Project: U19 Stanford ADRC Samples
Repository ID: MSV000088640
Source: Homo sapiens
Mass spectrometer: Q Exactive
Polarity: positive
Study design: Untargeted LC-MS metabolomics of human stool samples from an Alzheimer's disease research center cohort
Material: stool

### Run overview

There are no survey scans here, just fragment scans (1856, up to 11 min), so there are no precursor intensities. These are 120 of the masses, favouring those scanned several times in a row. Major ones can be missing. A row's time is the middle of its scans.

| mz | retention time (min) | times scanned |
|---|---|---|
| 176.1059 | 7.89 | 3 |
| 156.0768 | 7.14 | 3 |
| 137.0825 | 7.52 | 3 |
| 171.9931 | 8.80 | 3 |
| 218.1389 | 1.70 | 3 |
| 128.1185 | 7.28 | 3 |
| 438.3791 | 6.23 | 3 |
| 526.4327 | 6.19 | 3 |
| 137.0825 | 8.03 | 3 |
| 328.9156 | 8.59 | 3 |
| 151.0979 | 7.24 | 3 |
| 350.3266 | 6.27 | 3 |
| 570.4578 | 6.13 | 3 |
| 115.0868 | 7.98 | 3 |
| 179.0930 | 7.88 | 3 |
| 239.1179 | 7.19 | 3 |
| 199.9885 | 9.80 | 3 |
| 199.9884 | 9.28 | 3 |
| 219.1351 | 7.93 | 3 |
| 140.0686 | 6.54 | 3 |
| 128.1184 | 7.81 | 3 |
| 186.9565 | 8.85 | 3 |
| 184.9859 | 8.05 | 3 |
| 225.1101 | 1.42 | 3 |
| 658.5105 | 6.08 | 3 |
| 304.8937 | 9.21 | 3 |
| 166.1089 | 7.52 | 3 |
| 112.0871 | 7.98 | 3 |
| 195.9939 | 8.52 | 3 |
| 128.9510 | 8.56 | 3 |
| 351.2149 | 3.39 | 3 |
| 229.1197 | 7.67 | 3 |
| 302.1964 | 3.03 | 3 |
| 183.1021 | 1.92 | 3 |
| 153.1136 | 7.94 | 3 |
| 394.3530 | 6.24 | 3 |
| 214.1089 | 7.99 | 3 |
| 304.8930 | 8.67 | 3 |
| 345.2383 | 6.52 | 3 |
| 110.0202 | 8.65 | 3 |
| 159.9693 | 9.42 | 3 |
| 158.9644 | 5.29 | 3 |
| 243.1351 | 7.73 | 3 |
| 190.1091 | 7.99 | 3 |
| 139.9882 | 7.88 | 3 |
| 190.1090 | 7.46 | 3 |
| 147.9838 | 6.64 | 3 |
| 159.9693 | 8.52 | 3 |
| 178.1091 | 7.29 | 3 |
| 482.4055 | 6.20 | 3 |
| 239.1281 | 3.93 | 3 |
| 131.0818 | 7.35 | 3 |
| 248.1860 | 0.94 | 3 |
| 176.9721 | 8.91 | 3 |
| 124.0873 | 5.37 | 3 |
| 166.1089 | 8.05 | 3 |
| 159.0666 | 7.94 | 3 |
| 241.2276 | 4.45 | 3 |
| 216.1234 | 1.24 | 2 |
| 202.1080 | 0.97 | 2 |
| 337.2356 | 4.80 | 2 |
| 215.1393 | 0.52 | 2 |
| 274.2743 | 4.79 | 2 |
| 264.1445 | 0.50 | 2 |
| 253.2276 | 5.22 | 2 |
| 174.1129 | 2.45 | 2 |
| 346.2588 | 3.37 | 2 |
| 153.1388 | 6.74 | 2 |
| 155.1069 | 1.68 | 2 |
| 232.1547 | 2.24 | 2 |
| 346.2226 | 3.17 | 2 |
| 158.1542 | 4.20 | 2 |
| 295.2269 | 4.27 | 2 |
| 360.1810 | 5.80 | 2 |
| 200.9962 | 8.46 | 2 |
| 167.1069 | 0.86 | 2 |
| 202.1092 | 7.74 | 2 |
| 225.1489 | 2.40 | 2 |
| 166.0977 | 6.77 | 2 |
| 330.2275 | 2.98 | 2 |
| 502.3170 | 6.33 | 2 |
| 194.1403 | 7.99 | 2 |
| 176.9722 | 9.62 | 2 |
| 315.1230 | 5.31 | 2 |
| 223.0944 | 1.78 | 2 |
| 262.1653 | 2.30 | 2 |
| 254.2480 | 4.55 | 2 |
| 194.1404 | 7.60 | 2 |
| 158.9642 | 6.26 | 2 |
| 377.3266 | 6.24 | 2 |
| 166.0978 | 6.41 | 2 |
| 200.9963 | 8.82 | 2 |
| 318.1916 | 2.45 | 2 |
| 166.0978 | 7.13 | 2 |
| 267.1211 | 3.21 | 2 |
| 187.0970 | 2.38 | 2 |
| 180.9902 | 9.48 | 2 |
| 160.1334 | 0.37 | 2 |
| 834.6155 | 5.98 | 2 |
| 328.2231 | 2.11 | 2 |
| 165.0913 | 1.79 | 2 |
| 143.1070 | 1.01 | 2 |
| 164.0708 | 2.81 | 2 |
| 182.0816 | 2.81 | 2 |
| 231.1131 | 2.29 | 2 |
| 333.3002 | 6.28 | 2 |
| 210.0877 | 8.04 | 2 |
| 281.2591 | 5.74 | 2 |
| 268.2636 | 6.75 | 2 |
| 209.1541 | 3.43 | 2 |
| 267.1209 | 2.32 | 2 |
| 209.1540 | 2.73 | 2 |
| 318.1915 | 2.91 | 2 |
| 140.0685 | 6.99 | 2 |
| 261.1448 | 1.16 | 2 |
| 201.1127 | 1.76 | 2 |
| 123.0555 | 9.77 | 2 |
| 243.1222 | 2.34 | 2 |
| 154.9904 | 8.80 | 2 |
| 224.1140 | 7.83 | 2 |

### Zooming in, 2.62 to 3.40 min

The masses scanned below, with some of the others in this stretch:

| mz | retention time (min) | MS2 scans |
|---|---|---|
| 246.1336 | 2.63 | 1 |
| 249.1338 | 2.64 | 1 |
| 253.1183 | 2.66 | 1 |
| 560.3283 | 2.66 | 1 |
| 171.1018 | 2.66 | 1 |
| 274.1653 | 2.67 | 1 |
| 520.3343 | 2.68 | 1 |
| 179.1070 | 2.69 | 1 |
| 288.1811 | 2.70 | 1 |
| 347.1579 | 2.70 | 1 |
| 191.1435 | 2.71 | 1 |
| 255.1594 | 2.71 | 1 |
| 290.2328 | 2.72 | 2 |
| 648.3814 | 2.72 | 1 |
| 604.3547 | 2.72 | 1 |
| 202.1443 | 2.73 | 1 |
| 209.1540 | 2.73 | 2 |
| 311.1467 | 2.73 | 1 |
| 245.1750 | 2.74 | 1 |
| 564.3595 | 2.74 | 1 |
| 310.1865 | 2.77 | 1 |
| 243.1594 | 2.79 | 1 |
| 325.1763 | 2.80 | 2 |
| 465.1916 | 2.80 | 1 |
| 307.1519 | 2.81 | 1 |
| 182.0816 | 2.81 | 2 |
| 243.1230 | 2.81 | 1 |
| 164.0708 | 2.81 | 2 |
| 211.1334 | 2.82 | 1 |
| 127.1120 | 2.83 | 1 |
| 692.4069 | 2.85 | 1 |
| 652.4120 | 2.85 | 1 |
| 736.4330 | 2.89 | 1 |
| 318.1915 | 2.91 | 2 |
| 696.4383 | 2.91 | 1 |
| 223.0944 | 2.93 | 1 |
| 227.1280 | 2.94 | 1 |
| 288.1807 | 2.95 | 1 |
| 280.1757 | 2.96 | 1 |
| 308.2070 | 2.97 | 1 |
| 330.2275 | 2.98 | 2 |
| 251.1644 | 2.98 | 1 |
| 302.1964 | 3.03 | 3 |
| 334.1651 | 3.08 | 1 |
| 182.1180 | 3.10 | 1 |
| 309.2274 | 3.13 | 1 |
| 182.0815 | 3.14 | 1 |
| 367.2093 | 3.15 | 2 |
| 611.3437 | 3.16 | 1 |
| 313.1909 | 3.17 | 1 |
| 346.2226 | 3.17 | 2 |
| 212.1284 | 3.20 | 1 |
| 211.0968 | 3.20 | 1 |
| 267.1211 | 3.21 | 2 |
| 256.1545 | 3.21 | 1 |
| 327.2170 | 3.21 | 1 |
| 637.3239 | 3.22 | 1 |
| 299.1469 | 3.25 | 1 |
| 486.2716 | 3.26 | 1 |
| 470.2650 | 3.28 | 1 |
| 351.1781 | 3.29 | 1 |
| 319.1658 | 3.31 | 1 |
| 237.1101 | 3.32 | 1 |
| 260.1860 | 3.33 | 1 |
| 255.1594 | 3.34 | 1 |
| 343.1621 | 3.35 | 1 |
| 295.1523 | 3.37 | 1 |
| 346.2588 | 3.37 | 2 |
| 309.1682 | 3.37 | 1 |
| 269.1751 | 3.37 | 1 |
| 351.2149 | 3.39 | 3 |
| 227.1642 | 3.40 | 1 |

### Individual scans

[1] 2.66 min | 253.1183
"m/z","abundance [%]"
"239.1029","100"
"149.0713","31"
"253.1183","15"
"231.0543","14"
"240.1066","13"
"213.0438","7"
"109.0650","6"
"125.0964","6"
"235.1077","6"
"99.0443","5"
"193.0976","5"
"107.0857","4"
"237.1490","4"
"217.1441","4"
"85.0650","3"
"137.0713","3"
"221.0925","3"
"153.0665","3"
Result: Likely formula C12H16N2O4 ([M+H]+, ion C12H17N2O4+).
Peak assignments:
99.0443: C5H7O2+
107.0857: C8H11+
109.0650: C7H9O+
125.0964: C8H13O+
149.0713: C8H9N2O+
193.0976: C10H13N2O2+
235.1077: C12H15N2O3+
239.1029: C11H15N2O4+
253.1183: C12H17N2O4+ precursor

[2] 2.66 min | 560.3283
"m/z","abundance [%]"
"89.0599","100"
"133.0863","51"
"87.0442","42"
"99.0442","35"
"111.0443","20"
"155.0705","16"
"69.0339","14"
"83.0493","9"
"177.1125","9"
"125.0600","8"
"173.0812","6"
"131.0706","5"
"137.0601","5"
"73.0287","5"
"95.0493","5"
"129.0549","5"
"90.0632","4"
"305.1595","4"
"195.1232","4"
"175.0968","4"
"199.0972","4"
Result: Likely formula C24H46O13 ([M+NH4]+, ion C24H50NO13+).
Peak assignments:
69.0339: C4H5O+
73.0287: C3H5O2+
83.0493: C5H7O+
87.0442: C4H7O2+
89.0599: C4H9O2+
95.0493: C6H7O+
99.0442: C5H7O2+
111.0443: C6H7O2+
125.0600: C7H9O2+
129.0549: C6H9O3+
131.0706: C6H11O3+
133.0863: C6H13O3+
137.0601: C8H9O2+
155.0705: C8H11O3+
173.0812: C8H13O4+
177.1125: C8H17O4+
195.1232: C8H19O5+
305.1595: C14H25O7+

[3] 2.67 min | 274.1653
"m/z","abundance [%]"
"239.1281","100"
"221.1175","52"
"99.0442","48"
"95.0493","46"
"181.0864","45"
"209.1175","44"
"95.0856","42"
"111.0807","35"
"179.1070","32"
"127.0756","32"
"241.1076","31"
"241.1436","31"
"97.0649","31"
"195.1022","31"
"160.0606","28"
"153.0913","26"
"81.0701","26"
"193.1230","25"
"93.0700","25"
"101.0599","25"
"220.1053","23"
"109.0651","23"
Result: Ion formula C13H24NO5+; adduct and structure open.
Peak assignments:
81.0701: C6H9+
93.0700: C7H9+
95.0493: C6H7O+
95.0856: C7H11+
97.0649: C6H9O+
99.0442: C5H7O2+
101.0599: C5H9O2+
109.0651: C7H9O+
111.0807: C7H11O+
127.0756: C7H11O2+
153.0913: C9H13O2+
160.0606: C6H10NO4+
179.1070: C11H15O2+
181.0864: C10H13O3+
193.1230: C12H17O2+
195.1022: C11H15O3+
209.1175: C12H17O3+
221.1175: C13H17O3+
239.1281: C13H19O4+

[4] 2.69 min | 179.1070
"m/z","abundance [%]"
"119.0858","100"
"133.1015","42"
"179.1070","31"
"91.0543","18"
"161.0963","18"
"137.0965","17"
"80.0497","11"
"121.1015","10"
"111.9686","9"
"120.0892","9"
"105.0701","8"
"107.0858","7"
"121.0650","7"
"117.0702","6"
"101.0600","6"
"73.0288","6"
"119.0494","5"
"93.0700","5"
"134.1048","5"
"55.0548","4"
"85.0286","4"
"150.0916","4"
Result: Ion formula C11H15O2+; adduct and structure open.
Peak assignments:
55.0548: C4H7+
73.0288: C3H5O2+
85.0286: C4H5O2+
91.0543: C7H7+
93.0700: C7H9+
101.0600: C5H9O2+
105.0701: C8H9+
107.0858: C8H11+
117.0702: C9H9+
119.0494: C8H7O+
119.0858: C9H11+
121.0650: C8H9O+
121.1015: C9H13+
133.1015: C10H13+
137.0965: C9H13O+
161.0963: C11H13O+
179.1070: C11H15O2+ precursor

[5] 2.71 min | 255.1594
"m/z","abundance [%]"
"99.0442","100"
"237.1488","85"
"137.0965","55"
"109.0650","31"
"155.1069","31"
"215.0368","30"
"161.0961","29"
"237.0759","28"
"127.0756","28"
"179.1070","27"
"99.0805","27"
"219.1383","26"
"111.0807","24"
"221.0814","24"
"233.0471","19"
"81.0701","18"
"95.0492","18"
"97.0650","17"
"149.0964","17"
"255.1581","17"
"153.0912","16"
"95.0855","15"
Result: Ion formula C14H23O4+; adduct and structure open.
Peak assignments:
81.0701: C6H9+
95.0492: C6H7O+
95.0855: C7H11+
97.0650: C6H9O+
99.0442: C5H7O2+
99.0805: C6H11O+
109.0650: C7H9O+
111.0807: C7H11O+
127.0756: C7H11O2+
137.0965: C9H13O+
149.0964: C10H13O+
153.0912: C9H13O2+
155.1069: C9H15O2+
161.0961: C11H13O+
179.1070: C11H15O2+
219.1383: C14H19O2+
237.1488: C14H21O3+
255.1581: C14H23O4+ precursor

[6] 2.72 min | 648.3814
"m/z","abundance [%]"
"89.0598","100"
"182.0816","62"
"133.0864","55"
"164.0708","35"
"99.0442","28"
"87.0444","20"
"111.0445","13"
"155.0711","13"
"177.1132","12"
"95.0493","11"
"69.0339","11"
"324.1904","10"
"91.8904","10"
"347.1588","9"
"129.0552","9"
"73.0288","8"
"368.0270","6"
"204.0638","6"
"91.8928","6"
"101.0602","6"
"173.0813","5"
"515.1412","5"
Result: Best ion formula, uncertain: C28H58NO15+. A better scan would help confirm this.
Peak assignments:
69.0339: C4H5O+
73.0288: C3H5O2+
87.0444: C4H7O2+
89.0598: C4H9O2+
95.0493: C6H7O+
99.0442: C5H7O2+
101.0602: C5H9O2+
111.0445: C6H7O2+
129.0552: C6H9O3+
133.0864: C6H13O3+
155.0711: C8H11O3+
164.0708: C9H10NO2+
173.0813: C8H13O4+
177.1132: C8H17O4+
182.0816: C9H12NO3+

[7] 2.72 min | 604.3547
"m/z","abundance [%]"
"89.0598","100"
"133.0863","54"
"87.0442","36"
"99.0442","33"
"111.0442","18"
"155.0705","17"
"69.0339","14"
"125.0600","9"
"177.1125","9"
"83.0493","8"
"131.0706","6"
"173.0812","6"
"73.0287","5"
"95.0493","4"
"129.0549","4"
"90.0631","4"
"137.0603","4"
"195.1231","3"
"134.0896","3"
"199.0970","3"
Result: Likely formula C26H50O14 ([M+NH4]+, ion C26H54NO14+).
Peak assignments:
69.0339: C4H5O+
73.0287: C3H5O2+
83.0493: C5H7O+
87.0442: C4H7O2+
89.0598: C4H9O2+
95.0493: C6H7O+
99.0442: C5H7O2+
111.0442: C6H7O2+
125.0600: C7H9O2+
131.0706: C6H11O3+
133.0863: C6H13O3+
155.0705: C8H11O3+
173.0812: C8H13O4+
177.1125: C8H17O4+

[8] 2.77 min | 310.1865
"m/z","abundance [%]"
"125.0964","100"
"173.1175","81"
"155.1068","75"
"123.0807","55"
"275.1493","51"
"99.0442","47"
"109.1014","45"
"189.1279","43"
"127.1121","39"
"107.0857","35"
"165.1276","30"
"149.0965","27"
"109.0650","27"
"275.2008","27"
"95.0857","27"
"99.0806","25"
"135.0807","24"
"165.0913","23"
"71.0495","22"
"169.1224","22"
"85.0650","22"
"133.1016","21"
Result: Likely formula C13H24O7 ([M+NH4]+, ion C13H28NO7+). A better scan would help confirm this.
Peak assignments:
71.0495: C4H7O+
85.0650: C5H9O+
95.0857: C7H11+
99.0442: C5H7O2+
99.0806: C6H11O+
107.0857: C8H11+
109.0650: C7H9O+
109.1014: C8H13+
123.0807: C8H11O+
125.0964: C8H13O+
127.1121: C8H15O+
133.1016: C10H13+
135.0807: C9H11O+
149.0965: C10H13O+
155.1068: C9H15O2+
165.0913: C10H13O2+
165.1276: C11H17O+
169.1224: C10H17O2+
173.1175: C9H17O3+
275.1493: C13H23O6+

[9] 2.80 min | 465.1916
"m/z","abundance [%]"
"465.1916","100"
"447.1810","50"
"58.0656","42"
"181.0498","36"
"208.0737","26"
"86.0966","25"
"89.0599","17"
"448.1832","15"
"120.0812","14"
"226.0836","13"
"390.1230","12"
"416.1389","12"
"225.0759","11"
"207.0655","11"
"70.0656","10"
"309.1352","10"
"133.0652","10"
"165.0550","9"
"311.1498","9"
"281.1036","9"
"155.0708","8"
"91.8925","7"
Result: Best ion formula, uncertain: C20H29N6O5S+.
Possible structures for C20H28N6O5S [M+H]+ (probability):
CCOc1ccc(S(=O)(=O)NCCNC)cc1-c1nc2c(CCCO)nn(C)c2c(=O)[nH]1 14%
other 86%
Peak assignments:
58.0656: C3H8N+
70.0656: C4H8N+
86.0966: C5H12N+
120.0812: C8H10N+
133.0652: C9H9O+
226.0836: C9H12N3O4+
390.1230: C17H20N5O4S+
416.1389: C19H22N5O4S+
447.1810: C20H27N6O4S+
465.1916: C20H29N6O5S+ precursor

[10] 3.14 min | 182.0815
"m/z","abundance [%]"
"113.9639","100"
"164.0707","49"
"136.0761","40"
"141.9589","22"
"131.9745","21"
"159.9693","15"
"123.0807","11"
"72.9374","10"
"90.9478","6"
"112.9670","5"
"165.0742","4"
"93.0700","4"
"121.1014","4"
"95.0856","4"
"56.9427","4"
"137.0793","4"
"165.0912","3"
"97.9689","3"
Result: Best ion formula, uncertain: C9H12NO3+. Much of the strong signal is not assigned to this ion.

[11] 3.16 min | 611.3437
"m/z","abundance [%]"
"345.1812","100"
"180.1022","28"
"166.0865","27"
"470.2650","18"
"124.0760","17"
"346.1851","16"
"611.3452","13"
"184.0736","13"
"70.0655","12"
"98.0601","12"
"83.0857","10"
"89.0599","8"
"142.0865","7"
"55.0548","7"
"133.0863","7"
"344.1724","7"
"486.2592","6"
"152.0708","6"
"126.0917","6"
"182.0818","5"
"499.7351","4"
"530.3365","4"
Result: Likely formula C33H46N4O7 ([M+H]+, ion C33H47N4O7+).
Possible structures for C33H46N4O7 [M+H]+ (probability):
CCC1C(C=C2NC(Cc3[nH]c(CC4NC(=O)C(C(C)O)=C4C)c(C)c3CCC(=O)O)=C(CCC(=O)O)C2C)NC(=O)C1C 9%
CCC1C(CC2=NC(Cc3[nH]c(CC4NC(=O)C(CCO)=C4C)c(C)c3CCC(=O)O)C(CCC(=O)O)=C2C)NC(=O)C1C (in silico) 7%
CCC1=C(C)C(Cc2[nH]c(Cc3[nH]c(CC4NC(=O)C(C)C4CCO)c(C)c3CCC(=O)O)c(CCC(=O)O)c2C)NC1=O (in silico) 4%
other 80%
Peak assignments:
55.0548: C4H7+
70.0655: C4H8N+
83.0857: C6H11+
98.0601: C5H8NO+
124.0760: C7H10NO+
126.0917: C7H12NO+
142.0865: C7H12NO2+
152.0708: C8H10NO2+
166.0865: C9H12NO2+
180.1022: C10H14NO2+
182.0818: C9H12NO3+
344.1724: C16H26NO7+
345.1812: C19H25N2O4+
470.2650: C26H36N3O5+
486.2592: C26H36N3O6+
611.3452: C33H47N4O7+ precursor

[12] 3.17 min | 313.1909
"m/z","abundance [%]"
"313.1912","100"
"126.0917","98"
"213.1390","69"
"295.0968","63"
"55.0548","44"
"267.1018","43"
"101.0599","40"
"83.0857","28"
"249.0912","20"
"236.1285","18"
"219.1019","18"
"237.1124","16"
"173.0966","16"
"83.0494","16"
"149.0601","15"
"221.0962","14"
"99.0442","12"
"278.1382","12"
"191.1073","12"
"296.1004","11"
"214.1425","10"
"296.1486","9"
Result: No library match. Formula: undetermined. By mass alone: 126.0917 C7H12NO+, 101.0599 C5H9O2+, 99.0442 C5H7O2+, 83.0857 C6H11+, 83.0494 C5H7O+, 55.0548 C4H7+.

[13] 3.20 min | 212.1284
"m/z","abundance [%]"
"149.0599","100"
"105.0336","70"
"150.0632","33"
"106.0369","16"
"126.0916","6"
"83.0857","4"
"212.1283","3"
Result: Likely 2-ethoxyethyl benzoate, CCOCCOC(=O)c1ccccc1 (C11H14O3, [M+NH4]+).
Possible structures for C11H14O3 [M+NH4]+ (probability):
2-ethoxyethyl benzoate, CCOCCOC(=O)c1ccccc1 74%
2-ethoxy-2-phenyl-1,3-dioxolane, CCOC1(c2ccccc2)OCCO1 6%
other 20%
Peak assignments:
105.0336: C7H5O+ benzoyl
149.0599: C9H9O2+ (*CCOC(=O)c1ccccc1)
212.1283: C11H18NO3+ precursor

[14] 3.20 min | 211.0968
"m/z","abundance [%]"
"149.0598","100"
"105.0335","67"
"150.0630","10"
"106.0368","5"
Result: Tentatively 2-(2-Hydroxyethoxy)ethyl benzoate, O=C(OCCOCCO)c1ccccc1 or a related isomer (C11H14O4, [M+H]+).
Possible structures for C11H14O4 [M+H]+ (probability):
2-(2-Hydroxyethoxy)ethyl benzoate, O=C(OCCOCCO)c1ccccc1 44%
other 56%
Peak assignments:
105.0335: C7H5O+
149.0598: C9H9O2+

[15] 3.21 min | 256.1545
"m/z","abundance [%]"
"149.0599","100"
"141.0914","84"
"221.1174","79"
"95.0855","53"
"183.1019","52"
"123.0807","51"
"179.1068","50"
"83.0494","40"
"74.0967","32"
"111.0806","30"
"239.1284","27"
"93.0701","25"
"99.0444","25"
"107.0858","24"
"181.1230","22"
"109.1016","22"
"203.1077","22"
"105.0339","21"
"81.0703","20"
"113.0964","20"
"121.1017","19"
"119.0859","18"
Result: Ion formula C13H22NO4+; adduct and structure open.
Peak assignments:
81.0703: C6H9+
83.0494: C5H7O+
93.0701: C7H9+
95.0855: C7H11+
99.0444: C5H7O2+
105.0339: C7H5O+
107.0858: C8H11+
109.1016: C8H13+
111.0806: C7H11O+
113.0964: C7H13O+
119.0859: C9H11+
121.1017: C9H13+
123.0807: C8H11O+
141.0914: C8H13O2+
179.1068: C11H15O2+
181.1230: C11H17O2+
183.1019: C10H15O3+
203.1077: C13H15O2+
221.1174: C13H17O3+
239.1284: C13H19O4+

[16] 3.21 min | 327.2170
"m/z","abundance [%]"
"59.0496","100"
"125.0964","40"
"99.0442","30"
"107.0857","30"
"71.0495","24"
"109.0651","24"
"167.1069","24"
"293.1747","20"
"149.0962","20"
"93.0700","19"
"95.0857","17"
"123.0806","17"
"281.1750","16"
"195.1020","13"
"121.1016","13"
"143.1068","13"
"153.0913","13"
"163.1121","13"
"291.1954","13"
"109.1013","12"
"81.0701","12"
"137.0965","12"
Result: Likely formula C18H30O5 ([M+H]+, ion C18H31O5+).
Peak assignments:
59.0496: C3H7O+
71.0495: C4H7O+
81.0701: C6H9+
93.0700: C7H9+
95.0857: C7H11+
99.0442: C5H7O2+
107.0857: C8H11+
109.0651: C7H9O+
109.1013: C8H13+
121.1016: C9H13+
123.0806: C8H11O+
125.0964: C8H13O+
137.0965: C9H13O+
143.1068: C8H15O2+
149.0962: C10H13O+
153.0913: C9H13O2+
163.1121: C11H15O+
167.1069: C10H15O2+
195.1020: C11H15O3+
281.1750: C16H25O4+
291.1954: C18H27O3+
293.1747: C17H25O4+

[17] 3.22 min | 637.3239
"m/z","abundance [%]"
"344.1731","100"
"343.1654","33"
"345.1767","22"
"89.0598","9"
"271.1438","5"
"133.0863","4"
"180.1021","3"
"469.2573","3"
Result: Likely formula C17H22N2O4 ([2M+H]+, ion C34H45N4O8+). This ion alone may not settle the call.
Peak assignments:
271.1438: C16H19N2O2+
343.1654: C19H23N2O4+
344.1731: C19H24N2O4+•

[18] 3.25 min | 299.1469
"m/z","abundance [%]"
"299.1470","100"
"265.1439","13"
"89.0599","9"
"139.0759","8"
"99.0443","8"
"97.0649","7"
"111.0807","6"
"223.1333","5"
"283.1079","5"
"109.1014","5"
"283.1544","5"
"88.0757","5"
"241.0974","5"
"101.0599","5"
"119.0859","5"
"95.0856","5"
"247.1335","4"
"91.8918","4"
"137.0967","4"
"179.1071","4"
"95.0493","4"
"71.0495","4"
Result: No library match. Formula: undetermined. By mass alone: 137.0967 C9H13O+, 119.0859 C9H11+, 111.0807 C7H11O+, 109.1014 C8H13+, 101.0599 C5H9O2+, 99.0443 C5H7O2+, 97.0649 C6H9O+, 95.0856 C7H11+, 95.0493 C6H7O+, 89.0599 C4H9O2+, 88.0757 C4H10NO+, 71.0495 C4H7O+. Commonly read as 89.0599 (polyethylene glycol unit), though other structures fit.

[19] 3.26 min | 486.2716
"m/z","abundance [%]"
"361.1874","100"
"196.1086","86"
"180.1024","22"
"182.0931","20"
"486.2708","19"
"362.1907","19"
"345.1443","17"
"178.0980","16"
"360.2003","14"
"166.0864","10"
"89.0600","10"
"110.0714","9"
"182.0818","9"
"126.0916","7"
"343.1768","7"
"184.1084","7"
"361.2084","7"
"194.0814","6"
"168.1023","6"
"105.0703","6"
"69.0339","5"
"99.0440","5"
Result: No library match. Formula: undetermined. By mass alone: 126.0916 C7H12NO+, 110.0714 C5H8N3+, 105.0703 C8H9+, 89.0600 C4H9O2+, 69.0339 C4H5O+.

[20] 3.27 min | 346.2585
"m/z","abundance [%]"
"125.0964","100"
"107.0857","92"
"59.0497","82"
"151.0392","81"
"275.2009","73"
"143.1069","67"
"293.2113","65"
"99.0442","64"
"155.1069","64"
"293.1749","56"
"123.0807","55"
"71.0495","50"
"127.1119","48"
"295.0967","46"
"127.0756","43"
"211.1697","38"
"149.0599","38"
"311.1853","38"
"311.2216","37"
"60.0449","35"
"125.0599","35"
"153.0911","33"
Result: Best ion formula, uncertain: C18H36NO5+.
Peak assignments:
59.0497: C3H7O+
71.0495: C4H7O+
99.0442: C5H7O2+
107.0857: C8H11+
123.0807: C8H11O+
125.0599: C7H9O2+
125.0964: C8H13O+
127.0756: C7H11O2+
127.1119: C8H15O+
143.1069: C8H15O2+
149.0599: C9H9O2+
151.0392: C8H7O3+
153.0911: C9H13O2+
155.1069: C9H15O2+
211.1697: C13H23O2+
275.2009: C18H27O2+
293.2113: C18H29O3+
311.2216: C18H31O4+

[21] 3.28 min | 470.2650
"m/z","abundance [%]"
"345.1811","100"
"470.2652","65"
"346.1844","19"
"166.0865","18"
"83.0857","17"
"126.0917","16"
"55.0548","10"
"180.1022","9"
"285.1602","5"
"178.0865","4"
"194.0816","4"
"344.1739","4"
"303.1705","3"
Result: Best ion formula, uncertain: C26H36N3O5+. Possibly formed in the source.
Peak assignments:
55.0548: C4H7+
83.0857: C6H11+
126.0917: C7H12NO+
166.0865: C9H12NO2+
178.0865: C10H12NO2+
180.1022: C10H14NO2+
285.1602: C17H21N2O2+
345.1811: C19H25N2O4+
470.2652: C26H36N3O5+ precursor

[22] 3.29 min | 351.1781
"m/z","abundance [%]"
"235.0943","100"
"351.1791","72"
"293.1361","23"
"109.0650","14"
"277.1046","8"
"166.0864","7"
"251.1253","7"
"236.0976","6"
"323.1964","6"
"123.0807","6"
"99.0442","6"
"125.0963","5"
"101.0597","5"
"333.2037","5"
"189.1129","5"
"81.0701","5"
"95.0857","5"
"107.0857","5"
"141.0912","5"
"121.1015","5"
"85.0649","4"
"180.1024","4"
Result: Likely formula C17H28O6 ([M+Na]+, ion C17H28NaO6+).
Peak assignments:
81.0701: C6H9+
85.0649: C5H9O+
95.0857: C7H11+
99.0442: C5H7O2+
101.0597: C5H9O2+
107.0857: C8H11+
109.0650: C7H9O+
121.1015: C9H13+
123.0807: C8H11O+
125.0963: C8H13O+
141.0912: C8H13O2+
189.1129: C9H17O4+
235.0943: C11H16NaO4+
251.1253: C12H20NaO4+
277.1046: C13H18NaO5+
293.1361: C14H22NaO5+
351.1791: C17H28NaO6+ precursor

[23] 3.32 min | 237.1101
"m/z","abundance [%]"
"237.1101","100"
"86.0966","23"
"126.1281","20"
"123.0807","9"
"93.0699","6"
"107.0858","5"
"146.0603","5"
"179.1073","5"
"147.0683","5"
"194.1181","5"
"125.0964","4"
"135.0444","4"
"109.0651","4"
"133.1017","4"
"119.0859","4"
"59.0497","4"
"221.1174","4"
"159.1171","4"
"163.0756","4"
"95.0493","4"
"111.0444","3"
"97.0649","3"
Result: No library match. Formula: undetermined. By mass alone: 125.0964 C8H13O+, 123.0807 C8H11O+, 111.0444 C6H7O2+, 109.0651 C7H9O+, 107.0858 C8H11+, 97.0649 C6H9O+, 95.0493 C6H7O+, 93.0699 C7H9+, 86.0966 C5H12N+, 59.0497 C3H7O+. Commonly read as 86.0966 (leucine or isoleucine immonium), though other structures fit.

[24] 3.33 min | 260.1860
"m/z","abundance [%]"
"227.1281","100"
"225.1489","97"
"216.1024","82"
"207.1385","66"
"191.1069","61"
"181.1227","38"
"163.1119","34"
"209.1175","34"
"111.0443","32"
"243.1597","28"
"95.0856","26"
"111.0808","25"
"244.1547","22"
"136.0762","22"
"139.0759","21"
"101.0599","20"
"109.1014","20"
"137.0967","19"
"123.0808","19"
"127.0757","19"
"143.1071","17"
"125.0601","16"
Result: Ion formula C13H26NO4+; adduct and structure open.
Peak assignments:
95.0856: C7H11+
101.0599: C5H9O2+
109.1014: C8H13+
111.0443: C6H7O2+
111.0808: C7H11O+
123.0808: C8H11O+
125.0601: C7H9O2+
127.0757: C7H11O2+
137.0967: C9H13O+
139.0759: C8H11O2+
143.1071: C8H15O2+
163.1119: C11H15O+
181.1227: C11H17O2+
207.1385: C13H19O2+
225.1489: C13H21O3+
243.1597: C13H23O4+
244.1547: C12H22NO4+

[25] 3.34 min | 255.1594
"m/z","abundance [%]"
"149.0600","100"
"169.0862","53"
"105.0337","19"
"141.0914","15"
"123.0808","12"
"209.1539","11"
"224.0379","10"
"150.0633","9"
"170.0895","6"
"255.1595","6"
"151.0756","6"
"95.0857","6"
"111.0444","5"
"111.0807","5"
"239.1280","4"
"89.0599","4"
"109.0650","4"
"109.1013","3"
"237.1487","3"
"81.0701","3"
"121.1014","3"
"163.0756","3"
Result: Likely formula C14H22O4 ([M+H]+, ion C14H23O4+).
Peak assignments:
95.0857: C7H11+
105.0337: C7H5O+
111.0444: C6H7O2+
111.0807: C7H11O+
123.0808: C8H11O+
141.0914: C8H13O2+
151.0756: C9H11O2+
169.0862: C9H13O3+
209.1539: C13H21O2+
255.1595: C14H23O4+ precursor

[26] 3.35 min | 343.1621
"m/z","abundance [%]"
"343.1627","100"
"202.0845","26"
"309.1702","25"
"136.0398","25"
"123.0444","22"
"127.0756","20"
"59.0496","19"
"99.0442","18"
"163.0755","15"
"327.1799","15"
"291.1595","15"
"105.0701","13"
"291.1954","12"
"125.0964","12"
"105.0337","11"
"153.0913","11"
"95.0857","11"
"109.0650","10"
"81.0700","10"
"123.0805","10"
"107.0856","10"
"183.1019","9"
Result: Best ion formula, uncertain: C17H24N2NaO4+.
Possible structures for C17H24N2O4 [M+Na]+ (probability):
COC(=O)C(Cc1ccccc1)NC(=O)C(CC(C)C)NC=O 18%
other 82%
Peak assignments:
59.0496: C3H7O+
81.0700: C6H9+
95.0857: C7H11+
99.0442: C5H7O2+
105.0337: C7H5O+
105.0701: C8H9+
107.0856: C8H11+
109.0650: C7H9O+
123.0444: C7H7O2+
123.0805: C8H11O+
125.0964: C8H13O+
127.0756: C7H11O2+
136.0398: C7H6NO2+
153.0913: C9H13O2+
163.0755: C10H11O2+
183.1019: C10H15O3+
202.0845: C10H13NNaO2+
291.1595: C17H23O4+
343.1627: C17H24N2NaO4+ precursor

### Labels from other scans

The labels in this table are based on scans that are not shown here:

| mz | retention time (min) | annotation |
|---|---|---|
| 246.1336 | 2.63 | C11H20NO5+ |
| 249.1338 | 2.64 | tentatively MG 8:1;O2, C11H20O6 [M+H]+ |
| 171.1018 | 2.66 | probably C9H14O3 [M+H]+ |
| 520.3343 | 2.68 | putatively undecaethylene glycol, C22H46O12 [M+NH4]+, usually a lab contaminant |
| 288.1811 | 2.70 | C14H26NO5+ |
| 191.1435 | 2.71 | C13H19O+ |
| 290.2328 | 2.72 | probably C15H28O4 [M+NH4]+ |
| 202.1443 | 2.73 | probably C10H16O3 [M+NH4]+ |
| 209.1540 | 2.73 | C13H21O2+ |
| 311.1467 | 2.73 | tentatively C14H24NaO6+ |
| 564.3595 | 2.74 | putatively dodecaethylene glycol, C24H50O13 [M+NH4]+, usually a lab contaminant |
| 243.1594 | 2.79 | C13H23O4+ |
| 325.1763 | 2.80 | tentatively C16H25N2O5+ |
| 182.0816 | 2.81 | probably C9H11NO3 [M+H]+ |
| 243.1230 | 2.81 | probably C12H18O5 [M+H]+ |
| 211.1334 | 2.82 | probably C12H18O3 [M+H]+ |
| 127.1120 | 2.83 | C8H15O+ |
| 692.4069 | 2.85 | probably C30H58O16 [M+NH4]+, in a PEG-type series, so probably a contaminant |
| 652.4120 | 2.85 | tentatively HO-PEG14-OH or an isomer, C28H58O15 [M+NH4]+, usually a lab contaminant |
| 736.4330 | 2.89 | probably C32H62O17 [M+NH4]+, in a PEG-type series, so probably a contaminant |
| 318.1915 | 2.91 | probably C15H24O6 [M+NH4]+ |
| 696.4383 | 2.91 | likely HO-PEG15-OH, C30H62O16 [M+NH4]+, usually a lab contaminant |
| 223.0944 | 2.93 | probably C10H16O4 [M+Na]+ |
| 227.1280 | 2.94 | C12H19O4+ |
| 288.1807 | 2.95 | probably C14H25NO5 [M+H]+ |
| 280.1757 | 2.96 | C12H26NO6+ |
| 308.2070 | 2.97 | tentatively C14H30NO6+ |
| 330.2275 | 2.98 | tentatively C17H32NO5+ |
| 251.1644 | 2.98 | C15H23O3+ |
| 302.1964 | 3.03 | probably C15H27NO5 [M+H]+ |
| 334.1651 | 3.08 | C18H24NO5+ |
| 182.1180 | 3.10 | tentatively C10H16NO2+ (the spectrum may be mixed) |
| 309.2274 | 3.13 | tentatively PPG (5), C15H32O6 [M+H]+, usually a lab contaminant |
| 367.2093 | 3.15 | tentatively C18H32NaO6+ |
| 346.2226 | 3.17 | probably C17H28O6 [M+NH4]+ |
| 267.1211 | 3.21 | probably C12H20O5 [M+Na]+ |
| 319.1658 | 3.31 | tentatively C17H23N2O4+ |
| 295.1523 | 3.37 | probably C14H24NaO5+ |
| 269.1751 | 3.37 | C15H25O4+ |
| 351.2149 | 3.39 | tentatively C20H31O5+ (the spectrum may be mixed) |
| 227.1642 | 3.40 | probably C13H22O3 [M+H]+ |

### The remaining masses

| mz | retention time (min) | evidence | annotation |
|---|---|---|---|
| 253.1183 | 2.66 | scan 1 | probably C12H16N2O4 [M+H]+ |
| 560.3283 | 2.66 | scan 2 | probably C24H46O13 [M+NH4]+, in a PEG-type series, so probably a contaminant |
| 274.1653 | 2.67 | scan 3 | C13H24NO5+ |
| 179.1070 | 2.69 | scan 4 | C11H15O2+ |
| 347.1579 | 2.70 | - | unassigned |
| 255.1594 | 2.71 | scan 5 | C14H23O4+ |
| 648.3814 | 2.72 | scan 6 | tentatively C28H58NO15+, in a PEG-type series, so probably a contaminant |
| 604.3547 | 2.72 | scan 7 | probably C26H50O14 [M+NH4]+, in a PEG-type series, so probably a contaminant |
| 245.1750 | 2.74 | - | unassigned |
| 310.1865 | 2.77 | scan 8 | probably C13H24O7 [M+NH4]+ |
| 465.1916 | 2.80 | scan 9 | tentatively C20H29N6O5S+ |
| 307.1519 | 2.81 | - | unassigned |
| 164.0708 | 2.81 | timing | probably [M+H-H2O]+ of the molecule that gives 182.0816 (C9H11NO3) |
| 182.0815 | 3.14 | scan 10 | tentatively C9H12NO3+ (the spectrum may be mixed) |
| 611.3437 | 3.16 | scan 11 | probably C33H46N4O7 [M+H]+ |
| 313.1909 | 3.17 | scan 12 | unassigned |
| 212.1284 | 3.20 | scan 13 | likely 2-ethoxyethyl benzoate, C11H14O3 [M+NH4]+, usually a lab contaminant |
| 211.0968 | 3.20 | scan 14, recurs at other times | tentatively 2-(2-Hydroxyethoxy)ethyl benzoate or an isomer, C11H14O4 [M+H]+, usually a lab contaminant (perhaps background, or a peak's tail) |
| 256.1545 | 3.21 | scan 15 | C13H22NO4+ |
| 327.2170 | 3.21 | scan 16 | probably C18H30O5 [M+H]+ |
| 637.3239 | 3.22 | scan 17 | probably C17H22N2O4 [2M+H]+ |
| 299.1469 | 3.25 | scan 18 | unassigned |
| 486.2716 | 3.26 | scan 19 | unassigned |
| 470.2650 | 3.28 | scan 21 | tentatively C26H36N3O5+ |
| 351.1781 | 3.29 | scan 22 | probably C17H28O6 [M+Na]+ |
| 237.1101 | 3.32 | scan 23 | unassigned |
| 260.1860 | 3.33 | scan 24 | C13H26NO4+ |
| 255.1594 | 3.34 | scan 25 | probably C14H22O4 [M+H]+ |
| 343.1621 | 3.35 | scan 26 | tentatively C17H24N2NaO4+ |
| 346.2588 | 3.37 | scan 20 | tentatively C18H36NO5+ |
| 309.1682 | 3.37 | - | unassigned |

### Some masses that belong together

- At 2.81 min, 2 masses probably come from one molecule, C9H11NO3: 182.0816 [M+H]+ and 164.0708 [M+H-H2O]+.